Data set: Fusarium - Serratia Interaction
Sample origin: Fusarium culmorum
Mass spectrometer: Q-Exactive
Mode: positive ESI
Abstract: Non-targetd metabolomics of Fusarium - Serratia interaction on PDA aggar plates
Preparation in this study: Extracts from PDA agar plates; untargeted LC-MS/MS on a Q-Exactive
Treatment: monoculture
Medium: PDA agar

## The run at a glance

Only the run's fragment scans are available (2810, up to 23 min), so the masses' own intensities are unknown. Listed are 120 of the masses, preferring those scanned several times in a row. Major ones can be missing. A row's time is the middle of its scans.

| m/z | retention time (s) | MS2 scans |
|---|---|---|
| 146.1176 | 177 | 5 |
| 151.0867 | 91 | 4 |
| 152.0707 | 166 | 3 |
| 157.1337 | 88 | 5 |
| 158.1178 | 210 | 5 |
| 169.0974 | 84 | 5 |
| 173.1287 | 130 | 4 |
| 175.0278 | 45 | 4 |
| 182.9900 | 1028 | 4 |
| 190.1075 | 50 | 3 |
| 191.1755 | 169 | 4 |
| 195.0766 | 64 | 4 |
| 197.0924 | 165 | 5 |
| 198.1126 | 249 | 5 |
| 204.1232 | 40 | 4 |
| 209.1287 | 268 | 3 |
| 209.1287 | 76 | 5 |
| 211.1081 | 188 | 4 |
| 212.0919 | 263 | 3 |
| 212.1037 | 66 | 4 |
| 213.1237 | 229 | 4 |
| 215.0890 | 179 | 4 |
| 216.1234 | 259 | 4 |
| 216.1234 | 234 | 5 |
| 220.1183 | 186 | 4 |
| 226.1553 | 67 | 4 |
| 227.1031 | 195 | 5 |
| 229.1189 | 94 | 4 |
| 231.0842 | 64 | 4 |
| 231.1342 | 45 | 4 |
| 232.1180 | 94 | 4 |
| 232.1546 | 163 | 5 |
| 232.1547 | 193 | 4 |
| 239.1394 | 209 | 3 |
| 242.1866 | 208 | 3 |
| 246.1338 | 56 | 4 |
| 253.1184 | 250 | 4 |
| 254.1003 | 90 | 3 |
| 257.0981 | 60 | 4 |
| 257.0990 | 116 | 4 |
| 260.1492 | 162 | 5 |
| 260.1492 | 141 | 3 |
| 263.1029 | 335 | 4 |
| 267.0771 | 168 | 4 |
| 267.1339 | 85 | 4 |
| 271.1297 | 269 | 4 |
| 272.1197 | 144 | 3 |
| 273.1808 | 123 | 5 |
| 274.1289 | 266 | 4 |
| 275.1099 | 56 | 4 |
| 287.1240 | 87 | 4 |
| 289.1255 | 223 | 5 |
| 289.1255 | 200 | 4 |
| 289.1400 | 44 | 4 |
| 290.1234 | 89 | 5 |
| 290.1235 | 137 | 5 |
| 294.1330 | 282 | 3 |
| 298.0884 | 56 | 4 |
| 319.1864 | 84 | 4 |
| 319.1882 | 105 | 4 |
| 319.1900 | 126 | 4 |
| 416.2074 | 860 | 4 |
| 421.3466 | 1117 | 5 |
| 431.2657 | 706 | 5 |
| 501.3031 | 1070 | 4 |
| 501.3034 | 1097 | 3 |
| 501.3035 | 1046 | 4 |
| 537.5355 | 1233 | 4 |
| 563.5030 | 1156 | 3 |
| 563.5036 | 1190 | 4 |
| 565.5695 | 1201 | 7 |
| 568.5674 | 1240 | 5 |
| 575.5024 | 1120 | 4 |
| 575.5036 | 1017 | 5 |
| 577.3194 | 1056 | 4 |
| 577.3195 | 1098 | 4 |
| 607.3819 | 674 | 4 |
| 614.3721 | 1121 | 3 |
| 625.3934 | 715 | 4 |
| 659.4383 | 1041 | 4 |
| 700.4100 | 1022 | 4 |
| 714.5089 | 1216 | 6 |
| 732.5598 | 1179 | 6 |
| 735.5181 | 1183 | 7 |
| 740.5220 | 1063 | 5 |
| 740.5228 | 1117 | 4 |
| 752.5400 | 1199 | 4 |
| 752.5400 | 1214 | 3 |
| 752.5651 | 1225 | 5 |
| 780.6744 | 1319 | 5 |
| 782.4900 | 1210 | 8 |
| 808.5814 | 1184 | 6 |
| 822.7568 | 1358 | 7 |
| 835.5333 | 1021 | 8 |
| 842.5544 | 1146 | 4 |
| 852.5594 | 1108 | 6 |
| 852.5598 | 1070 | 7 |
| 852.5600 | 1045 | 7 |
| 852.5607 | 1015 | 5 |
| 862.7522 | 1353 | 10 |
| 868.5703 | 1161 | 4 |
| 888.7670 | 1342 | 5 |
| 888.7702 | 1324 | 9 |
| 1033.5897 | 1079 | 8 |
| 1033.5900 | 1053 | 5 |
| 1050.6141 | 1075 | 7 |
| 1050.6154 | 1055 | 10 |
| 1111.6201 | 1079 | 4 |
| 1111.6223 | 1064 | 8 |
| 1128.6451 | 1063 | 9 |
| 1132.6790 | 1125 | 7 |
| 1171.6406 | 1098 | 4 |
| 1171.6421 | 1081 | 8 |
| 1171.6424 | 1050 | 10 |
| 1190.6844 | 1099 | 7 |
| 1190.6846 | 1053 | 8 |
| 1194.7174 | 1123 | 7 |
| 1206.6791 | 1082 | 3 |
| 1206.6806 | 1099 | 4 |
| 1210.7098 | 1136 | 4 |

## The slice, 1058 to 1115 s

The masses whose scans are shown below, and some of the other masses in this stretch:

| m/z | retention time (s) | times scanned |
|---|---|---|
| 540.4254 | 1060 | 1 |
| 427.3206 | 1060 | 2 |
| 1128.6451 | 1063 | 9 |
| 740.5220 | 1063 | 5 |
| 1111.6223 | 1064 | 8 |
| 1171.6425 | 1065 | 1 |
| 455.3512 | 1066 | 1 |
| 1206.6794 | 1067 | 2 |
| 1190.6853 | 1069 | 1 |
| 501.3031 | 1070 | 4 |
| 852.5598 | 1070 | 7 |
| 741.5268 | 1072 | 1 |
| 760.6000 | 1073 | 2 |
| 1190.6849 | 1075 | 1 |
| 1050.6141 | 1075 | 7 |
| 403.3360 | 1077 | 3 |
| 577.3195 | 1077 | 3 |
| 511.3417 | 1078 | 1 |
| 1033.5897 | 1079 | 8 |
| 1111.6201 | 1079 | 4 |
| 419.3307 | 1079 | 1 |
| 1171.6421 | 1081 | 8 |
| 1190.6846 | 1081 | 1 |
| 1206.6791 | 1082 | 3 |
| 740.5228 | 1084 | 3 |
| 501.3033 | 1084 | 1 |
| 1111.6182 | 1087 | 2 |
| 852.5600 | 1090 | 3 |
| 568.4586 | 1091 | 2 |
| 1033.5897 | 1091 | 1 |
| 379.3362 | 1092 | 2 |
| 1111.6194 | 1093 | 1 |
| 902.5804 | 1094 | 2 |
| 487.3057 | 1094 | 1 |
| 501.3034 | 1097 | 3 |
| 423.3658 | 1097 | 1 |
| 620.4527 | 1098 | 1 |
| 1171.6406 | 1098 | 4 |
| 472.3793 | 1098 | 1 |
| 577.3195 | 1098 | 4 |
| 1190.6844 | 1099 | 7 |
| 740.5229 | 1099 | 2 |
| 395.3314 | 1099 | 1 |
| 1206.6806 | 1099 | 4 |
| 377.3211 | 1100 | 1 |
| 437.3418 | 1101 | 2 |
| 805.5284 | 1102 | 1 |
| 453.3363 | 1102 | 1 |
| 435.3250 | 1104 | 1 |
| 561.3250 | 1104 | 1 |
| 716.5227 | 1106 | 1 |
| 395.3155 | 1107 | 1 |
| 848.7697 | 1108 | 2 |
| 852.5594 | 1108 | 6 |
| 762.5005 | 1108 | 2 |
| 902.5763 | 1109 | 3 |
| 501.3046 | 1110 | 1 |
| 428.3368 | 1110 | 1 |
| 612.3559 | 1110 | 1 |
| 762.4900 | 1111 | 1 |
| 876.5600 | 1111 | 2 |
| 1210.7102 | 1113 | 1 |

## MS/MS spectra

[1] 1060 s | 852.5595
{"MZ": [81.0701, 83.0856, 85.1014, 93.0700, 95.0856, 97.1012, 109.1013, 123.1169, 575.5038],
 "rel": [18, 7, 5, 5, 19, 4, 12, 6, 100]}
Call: Peaks explained: 575.5038 C37H67O4+, 109.1013 C8H13+, 95.0856 C7H11+, 81.0701 C6H9+. Lipid: PI 34:2 (C43H79O13P, [M+NH4]+).

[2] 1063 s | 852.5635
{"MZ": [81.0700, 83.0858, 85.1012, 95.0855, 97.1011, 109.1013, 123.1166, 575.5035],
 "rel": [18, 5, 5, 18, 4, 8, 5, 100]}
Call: Peaks explained: 575.5035 C37H67O4+, 123.1166 C9H15+, 109.1013 C8H13+, 95.0855 C7H11+, 83.0858 C6H11+, 81.0700 C6H9+. Level 3: PI 34:2 | C43H79O13P | [M+NH4]+.

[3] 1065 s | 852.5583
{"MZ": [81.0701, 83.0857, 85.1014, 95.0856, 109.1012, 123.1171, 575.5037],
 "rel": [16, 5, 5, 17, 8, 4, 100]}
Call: Fragment formulas: 575.5037 C37H67O4+, 109.1012 C8H13+, 95.0856 C7H11+, 81.0701 C6H9+. phosphatidylinositol; PI 34:2; C43H79O13P; [M+NH4]+. Only the total of carbons and double bonds is known.

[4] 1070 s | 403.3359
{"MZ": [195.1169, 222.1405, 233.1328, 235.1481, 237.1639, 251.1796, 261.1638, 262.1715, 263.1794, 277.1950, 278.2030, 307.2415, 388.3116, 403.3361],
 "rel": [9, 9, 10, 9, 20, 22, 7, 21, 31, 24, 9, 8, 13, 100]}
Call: Peaks explained: 277.1950 C21H25+, 263.1794 C20H23+. Formula only (level 4): ion C30H43+; adduct uncertain.

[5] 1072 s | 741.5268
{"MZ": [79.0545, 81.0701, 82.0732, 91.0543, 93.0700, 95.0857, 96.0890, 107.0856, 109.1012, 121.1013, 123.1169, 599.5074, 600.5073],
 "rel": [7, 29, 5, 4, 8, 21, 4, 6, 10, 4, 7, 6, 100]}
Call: Mass differences fit C2H8NO4P to 600.5073. The ion is C41H75NO8P+. The selected precursor is its M+1 isotope peak.

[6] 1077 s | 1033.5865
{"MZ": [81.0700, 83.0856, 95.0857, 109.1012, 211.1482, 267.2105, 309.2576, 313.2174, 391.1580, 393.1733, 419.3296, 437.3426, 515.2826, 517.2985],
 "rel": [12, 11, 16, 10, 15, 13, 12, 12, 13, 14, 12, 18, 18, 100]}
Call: Possibly a dimer of the ion at 517.2985. Small ions: 109.1012 C8H13+, 95.0857 C7H11+, 83.0856 C6H11+, 81.0700 C6H9+.

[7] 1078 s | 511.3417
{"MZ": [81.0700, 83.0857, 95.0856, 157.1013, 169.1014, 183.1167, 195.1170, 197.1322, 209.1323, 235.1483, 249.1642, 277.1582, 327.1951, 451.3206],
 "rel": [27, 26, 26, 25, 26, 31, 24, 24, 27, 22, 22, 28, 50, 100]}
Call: Mass differences fit C2H4O2 to 451.3206. Best ion formula, uncertain: C32H47O5+. Estimated probability 0.53.

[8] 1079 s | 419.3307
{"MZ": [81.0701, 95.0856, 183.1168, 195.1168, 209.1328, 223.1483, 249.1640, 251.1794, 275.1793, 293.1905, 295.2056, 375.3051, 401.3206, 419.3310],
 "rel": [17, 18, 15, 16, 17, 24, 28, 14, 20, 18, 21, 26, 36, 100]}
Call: Fragments: 401.3206 C30H41+, 249.1640 C19H21+. The ion is C30H43O+. Estimated probability 0.97.

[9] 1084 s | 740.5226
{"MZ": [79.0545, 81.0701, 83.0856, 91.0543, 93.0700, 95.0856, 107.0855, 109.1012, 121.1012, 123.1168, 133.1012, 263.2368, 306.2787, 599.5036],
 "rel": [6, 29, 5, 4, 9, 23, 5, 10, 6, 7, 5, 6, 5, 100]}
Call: Fragment formulas: 599.5036 C39H67O4+, 109.1012 C8H13+, 95.0856 C7H11+, 81.0701 C6H9+. Fragments are those of a phosphatidylethanolamine. Mass fits PE 36:4, C41H74NO8P, as [M+H]+.

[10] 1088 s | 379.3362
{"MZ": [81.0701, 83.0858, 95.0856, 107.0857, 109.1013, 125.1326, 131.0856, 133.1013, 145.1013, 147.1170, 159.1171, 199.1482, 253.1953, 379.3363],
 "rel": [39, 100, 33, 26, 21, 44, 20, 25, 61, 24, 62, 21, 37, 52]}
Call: Assigned product ions: 253.1953 C19H25+, 159.1171 C12H15+, 145.1013 C11H13+, 125.1326 C9H17+, 83.0858 C6H11+, 81.0701 C6H9+. The ion is C28H43+. Estimated probability 1.00. Likely class: Steroids and steroid derivatives.
Chance of each structure:
Ergosterol, CC(C)C(C)C=CC(C)C1CCC2C3=CC=C4CC(O)CCC4(C)C3CCC21C as [M+H-H2O]+, p=0.26
CC(C)C(C)C=CC(C)C1CCC2C3C(O)C=C4CC(O)CCC4(C)C3CCC12C as [M+H-2H2O]+, p=0.08
CC1=C(C=CC2=CCCC3(C)C2CCC3C(C)C=CC(C)C(C)C)CC(O)CC1 as [M+H-H2O]+, p=0.04
ergosta-7,22-diene-3beta,6beta-diol, CC(C)C(C)C=CC(C)C1CCC2C3=CC(O)C4CC(O)CCC4(C)C3CCC21C as [M+H-2H2O]+, p=0.03
other, p=0.59

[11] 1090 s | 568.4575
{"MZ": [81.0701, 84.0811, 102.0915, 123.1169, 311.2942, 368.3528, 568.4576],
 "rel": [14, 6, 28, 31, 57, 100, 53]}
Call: Fragments: 368.3528 C23H46NO2+, 311.2942 C20H39O2+, 123.1169 C9H15+, 102.0915 C5H12NO+, 84.0811 C5H10N+, 81.0701 C6H9+. The ion is C33H62NO6+. Estimated probability 0.99. Likely class: Fatty Acyls.

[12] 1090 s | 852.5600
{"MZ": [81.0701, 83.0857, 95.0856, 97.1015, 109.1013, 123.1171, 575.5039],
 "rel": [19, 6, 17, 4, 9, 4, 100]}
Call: Assigned ions: 575.5039 C37H67O4+, 123.1171 C9H15+, 109.1013 C8H13+, 95.0856 C7H11+, 83.0857 C6H11+, 81.0701 C6H9+. phosphatidylinositol; PI 34:2; C43H79O13P; [M+NH4]+.

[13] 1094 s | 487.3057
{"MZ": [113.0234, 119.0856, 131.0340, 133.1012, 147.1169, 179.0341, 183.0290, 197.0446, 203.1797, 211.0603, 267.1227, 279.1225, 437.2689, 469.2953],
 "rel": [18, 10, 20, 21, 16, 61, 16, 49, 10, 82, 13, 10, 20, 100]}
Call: Assigned ions: 469.2953 C29H41O5+, 211.0603 C10H11O5+, 179.0341 C9H7O4+. The ion is C29H43O6+. Estimated probability 1.00.

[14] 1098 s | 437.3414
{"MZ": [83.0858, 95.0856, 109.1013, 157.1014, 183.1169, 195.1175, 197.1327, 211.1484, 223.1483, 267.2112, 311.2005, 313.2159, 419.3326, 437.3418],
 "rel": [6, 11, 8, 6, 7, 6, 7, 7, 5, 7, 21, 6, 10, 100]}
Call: Assigned ions: 419.3326 C30H43O+, 311.2005 C21H27O2+, 109.1013 C8H13+, 95.0856 C7H11+. The ion is C30H45O2+. Estimated probability 0.99.

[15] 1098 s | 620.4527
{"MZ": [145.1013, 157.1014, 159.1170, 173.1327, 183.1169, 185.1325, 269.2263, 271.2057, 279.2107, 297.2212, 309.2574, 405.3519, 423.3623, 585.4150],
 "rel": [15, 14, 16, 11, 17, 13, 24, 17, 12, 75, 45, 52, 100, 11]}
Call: Assigned ions: 423.3623 C30H47O+, 309.2574 C23H33+, 297.2212 C21H29O+, 271.2057 C19H27O+, 269.2263 C20H29+, 183.1169 C14H15+. Ion C36H62NO7+, likely [M+NH4]+ of C36H58O7; structure open. Estimated probability 0.97.

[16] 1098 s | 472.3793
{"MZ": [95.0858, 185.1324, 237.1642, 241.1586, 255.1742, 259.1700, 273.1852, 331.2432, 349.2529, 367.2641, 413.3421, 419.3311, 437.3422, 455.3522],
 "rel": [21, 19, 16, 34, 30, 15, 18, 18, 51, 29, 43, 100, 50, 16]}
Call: Peaks explained: 437.3422 C30H45O2+, 419.3311 C30H43O+, 413.3421 C28H45O2+, 241.1586 C17H21O+. The ion is C30H50NO3+. Estimated probability 0.93.

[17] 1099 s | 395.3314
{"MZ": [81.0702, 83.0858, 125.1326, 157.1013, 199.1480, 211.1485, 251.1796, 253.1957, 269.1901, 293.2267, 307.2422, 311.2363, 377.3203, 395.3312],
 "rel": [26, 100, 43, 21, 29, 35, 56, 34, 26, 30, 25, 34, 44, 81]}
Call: Peaks explained: 251.1796 C19H23+, 83.0858 C6H11+. The ion is C28H43O+. Estimated probability 1.00. Likely class: Steroids and steroid derivatives.
Chance of each structure for C28H42O [M+H]+:
CC(C)C(C)C=CC(C)C1CC=C2C3=C(CCC21C)C1(C)CCC(O)CC1=CC3, p=0.10
other, p=0.90

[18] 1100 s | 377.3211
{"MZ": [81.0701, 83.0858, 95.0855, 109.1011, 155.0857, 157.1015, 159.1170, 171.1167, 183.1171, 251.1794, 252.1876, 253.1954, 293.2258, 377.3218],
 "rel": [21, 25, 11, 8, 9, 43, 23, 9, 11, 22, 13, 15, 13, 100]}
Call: Assigned ions: 253.1954 C19H25+, 251.1794 C19H23+, 159.1170 C12H15+, 157.1015 C12H13+, 83.0858 C6H11+, 81.0701 C6H9+. The ion is C28H41+. Estimated probability 0.94. Likely class: Steroids and steroid derivatives.
Chance of each structure:
CC(C)C(C)C=CC(C)C1CCC2C3=CC=C4C=CCCC4(C)C3=CCC21C as [M+H]+, p=0.10
1alpha-hydroxyvitamin D2, C=C1C(=CC=C2CCCC3(C)C2CCC3C(C)C=CC(C)C(C)C)CC(O)CC1O as [M+H-2H2O]+, p=0.03
other, p=0.87

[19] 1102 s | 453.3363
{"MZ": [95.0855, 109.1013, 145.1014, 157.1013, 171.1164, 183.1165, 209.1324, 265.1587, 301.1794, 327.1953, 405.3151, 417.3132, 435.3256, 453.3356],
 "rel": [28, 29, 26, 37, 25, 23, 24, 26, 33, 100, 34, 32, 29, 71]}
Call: Fragment formulas: 405.3151 C29H41O+, 327.1953 C21H27O3+, 157.1013 C12H13+. The ion is C30H45O3+. Estimated probability 1.00. Likely class: Steroids and steroid derivatives.

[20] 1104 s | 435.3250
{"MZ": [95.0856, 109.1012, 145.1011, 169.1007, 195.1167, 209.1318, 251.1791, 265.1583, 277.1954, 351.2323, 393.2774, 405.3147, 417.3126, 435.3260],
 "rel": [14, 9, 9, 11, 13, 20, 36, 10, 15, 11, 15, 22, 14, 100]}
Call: Assigned ions: 405.3147 C29H41O+, 277.1954 C21H25+, 251.1791 C19H23+, 209.1318 C16H17+, 195.1167 C15H15+, 95.0856 C7H11+. The ion is C30H43O2+. Estimated probability 0.98.

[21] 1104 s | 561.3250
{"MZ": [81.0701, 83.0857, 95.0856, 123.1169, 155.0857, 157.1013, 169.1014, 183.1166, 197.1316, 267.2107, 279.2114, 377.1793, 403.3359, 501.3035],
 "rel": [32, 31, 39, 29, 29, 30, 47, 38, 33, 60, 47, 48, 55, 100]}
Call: Mass differences fit C2H4O2 to 501.3035. Fragments: 501.3035 C30H45O4S+, 267.2107 C20H27+. Best ion formula, uncertain: C32H49O6S+. Estimated probability 0.67.
Chance of each structure for C32H50O7S [M+H-H2O]+:
C=C(CCC(C)C1CC=C2C3=C(C(O)C(OC(C)=O)C21C)C1(C)CCC(OS(=O)(=O)O)C(C)(C)C1CC3)C(C)C, p=0.11
other, p=0.89

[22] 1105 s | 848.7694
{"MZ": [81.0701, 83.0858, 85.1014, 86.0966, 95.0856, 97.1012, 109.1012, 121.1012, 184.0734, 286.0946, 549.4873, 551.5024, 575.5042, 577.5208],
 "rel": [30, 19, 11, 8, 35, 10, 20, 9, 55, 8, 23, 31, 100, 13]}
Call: Assigned product ions: 575.5042 C37H67O4+, 551.5024 C35H67O4+, 95.0856 C7H11+. Lipid: TG 50:2 (C53H98O6, [M+NH4]+).

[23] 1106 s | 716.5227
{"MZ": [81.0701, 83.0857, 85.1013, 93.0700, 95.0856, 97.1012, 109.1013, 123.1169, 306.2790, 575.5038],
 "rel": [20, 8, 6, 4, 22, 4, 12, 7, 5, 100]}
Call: Fragment formulas: 575.5038 C37H67O4+, 123.1169 C9H15+, 109.1013 C8H13+, 95.0856 C7H11+, 83.0857 C6H11+, 81.0701 C6H9+. Fragments are those of a phosphatidylethanolamine. Mass fits PE 34:2, C39H74NO8P, as [M+H]+.

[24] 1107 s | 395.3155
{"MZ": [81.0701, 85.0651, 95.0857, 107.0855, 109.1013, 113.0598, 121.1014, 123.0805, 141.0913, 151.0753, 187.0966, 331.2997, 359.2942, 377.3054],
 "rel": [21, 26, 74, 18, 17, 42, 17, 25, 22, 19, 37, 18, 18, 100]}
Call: Peaks explained: 377.3054 C24H41O3+, 113.0598 C6H9O2+, 95.0857 C7H11+. The ion is C24H43O4+. Estimated probability 0.98.

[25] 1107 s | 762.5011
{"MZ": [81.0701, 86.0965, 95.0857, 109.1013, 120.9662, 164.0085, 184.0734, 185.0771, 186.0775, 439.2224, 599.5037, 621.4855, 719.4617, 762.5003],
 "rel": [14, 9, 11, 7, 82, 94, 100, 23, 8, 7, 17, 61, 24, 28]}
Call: Fragments: 719.4617 C39H69NaO8P+, 164.0085 C2H8NNaO4P+. The ion is C41H74NNaO8P+. Estimated probability 0.94. Likely class: Glycerophospholipids.

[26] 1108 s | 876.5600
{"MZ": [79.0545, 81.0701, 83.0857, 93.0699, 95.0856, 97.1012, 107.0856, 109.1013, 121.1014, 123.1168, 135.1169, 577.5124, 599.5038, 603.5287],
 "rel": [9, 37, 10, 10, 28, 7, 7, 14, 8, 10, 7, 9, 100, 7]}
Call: Fragment formulas: 599.5038 C39H67O4+, 81.0701 C6H9+. [M+NH4]+ of PI 36:4, C45H79O13P (rule-based lipid annotation).

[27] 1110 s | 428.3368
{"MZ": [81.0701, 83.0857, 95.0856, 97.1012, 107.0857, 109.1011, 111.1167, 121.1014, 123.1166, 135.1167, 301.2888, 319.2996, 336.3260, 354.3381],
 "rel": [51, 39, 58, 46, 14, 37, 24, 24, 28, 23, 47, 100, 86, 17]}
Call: Peaks explained: 336.3260 C22H42NO+, 319.2996 C22H39O+, 95.0856 C7H11+, 81.0701 C6H9+. The ion is C24H46NO5+. Estimated probability 0.96.

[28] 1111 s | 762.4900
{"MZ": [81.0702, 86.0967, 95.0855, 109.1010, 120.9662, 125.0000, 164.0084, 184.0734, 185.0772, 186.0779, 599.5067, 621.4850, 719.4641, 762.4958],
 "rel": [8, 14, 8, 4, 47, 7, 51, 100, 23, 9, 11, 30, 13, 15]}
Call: Small ions: 95.0855 C7H11+, 86.0967 C5H12N+, 81.0702 C6H9+.

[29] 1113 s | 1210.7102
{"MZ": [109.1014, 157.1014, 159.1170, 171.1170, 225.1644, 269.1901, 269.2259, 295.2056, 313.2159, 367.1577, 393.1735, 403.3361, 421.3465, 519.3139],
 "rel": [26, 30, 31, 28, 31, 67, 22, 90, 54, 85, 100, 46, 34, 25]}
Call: Small ions: 171.1170 C13H15+, 159.1170 C12H15+, 157.1014 C12H13+, 109.1014 C8H13+.

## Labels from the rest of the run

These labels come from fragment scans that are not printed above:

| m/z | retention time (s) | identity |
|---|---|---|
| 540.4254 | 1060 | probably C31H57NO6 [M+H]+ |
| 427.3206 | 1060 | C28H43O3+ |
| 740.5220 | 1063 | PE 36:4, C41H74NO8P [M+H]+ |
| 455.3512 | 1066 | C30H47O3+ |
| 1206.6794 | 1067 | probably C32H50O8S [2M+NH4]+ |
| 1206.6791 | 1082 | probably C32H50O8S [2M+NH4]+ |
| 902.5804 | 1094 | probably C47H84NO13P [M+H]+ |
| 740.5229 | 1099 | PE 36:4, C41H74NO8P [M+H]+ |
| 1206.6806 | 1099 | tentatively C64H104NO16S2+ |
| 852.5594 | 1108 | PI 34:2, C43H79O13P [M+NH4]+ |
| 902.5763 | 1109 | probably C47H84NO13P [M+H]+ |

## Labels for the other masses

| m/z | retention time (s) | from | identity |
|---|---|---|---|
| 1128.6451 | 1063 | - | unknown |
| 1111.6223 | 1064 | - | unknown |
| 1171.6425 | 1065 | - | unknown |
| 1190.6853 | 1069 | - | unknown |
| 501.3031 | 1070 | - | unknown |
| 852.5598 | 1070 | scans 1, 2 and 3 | PI 34:2, C43H79O13P [M+NH4]+ |
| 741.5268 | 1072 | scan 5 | perhaps an isotope peak of C41H75NO8P+ |
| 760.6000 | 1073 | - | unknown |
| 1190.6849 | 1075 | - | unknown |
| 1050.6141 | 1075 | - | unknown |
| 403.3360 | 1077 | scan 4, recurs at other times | C30H43+ (perhaps background, or a peak's tail) |
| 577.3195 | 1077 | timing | probably [M+H-H2O]+ of the molecule that gives 1206.6791 (C32H50O8S) |
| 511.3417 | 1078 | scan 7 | tentatively C32H47O5+ |
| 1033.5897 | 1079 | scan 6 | unknown |
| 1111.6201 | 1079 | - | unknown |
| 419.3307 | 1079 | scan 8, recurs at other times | C30H43O+ (perhaps background, or a peak's tail) |
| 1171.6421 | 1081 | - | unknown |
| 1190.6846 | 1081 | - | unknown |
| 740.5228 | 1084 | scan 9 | PE 36:4, C41H74NO8P [M+H]+ |
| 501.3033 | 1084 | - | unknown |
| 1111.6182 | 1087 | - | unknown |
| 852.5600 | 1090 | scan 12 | PI 34:2, C43H79O13P [M+NH4]+ |
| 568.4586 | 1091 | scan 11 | C33H62NO6+ |
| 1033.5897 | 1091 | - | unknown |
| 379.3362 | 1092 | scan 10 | C28H43+ |
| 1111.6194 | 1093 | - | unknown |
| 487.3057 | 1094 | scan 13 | C29H43O6+ |
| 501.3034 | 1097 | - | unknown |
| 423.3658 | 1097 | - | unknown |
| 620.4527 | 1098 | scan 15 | probably C36H58O7 [M+NH4]+ |
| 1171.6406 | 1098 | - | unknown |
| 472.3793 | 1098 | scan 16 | C30H50NO3+ |
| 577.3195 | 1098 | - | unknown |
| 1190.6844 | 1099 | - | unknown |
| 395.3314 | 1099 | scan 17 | C28H43O+ |
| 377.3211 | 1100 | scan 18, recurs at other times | C28H41+ (perhaps background, or a peak's tail) |
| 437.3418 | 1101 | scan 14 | C30H45O2+ |
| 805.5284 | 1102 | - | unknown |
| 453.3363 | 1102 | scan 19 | C30H45O3+ |
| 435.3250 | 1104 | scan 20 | C30H43O2+ |
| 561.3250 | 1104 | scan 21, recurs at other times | tentatively C32H49O6S+ (perhaps background, or a peak's tail) |
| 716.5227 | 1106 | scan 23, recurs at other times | PE 34:2, C39H74NO8P [M+H]+ (perhaps background, or a peak's tail) |
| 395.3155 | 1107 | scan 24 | C24H43O4+ |
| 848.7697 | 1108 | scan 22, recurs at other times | TG 50:2, C53H98O6 [M+NH4]+ (perhaps background, or a peak's tail) |
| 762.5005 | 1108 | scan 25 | C41H74NNaO8P+ |
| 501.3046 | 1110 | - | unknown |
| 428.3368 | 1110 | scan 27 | C24H46NO5+ |
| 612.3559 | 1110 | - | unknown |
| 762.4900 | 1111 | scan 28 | unknown |
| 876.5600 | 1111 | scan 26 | PI 36:4, C45H79O13P [M+NH4]+ |
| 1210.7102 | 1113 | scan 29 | unknown |

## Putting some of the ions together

- At 1082 s, 2 masses probably come from one molecule, C32H50O8S: 1206.6791 [2M+NH4]+ and 577.3195 [M+H-H2O]+.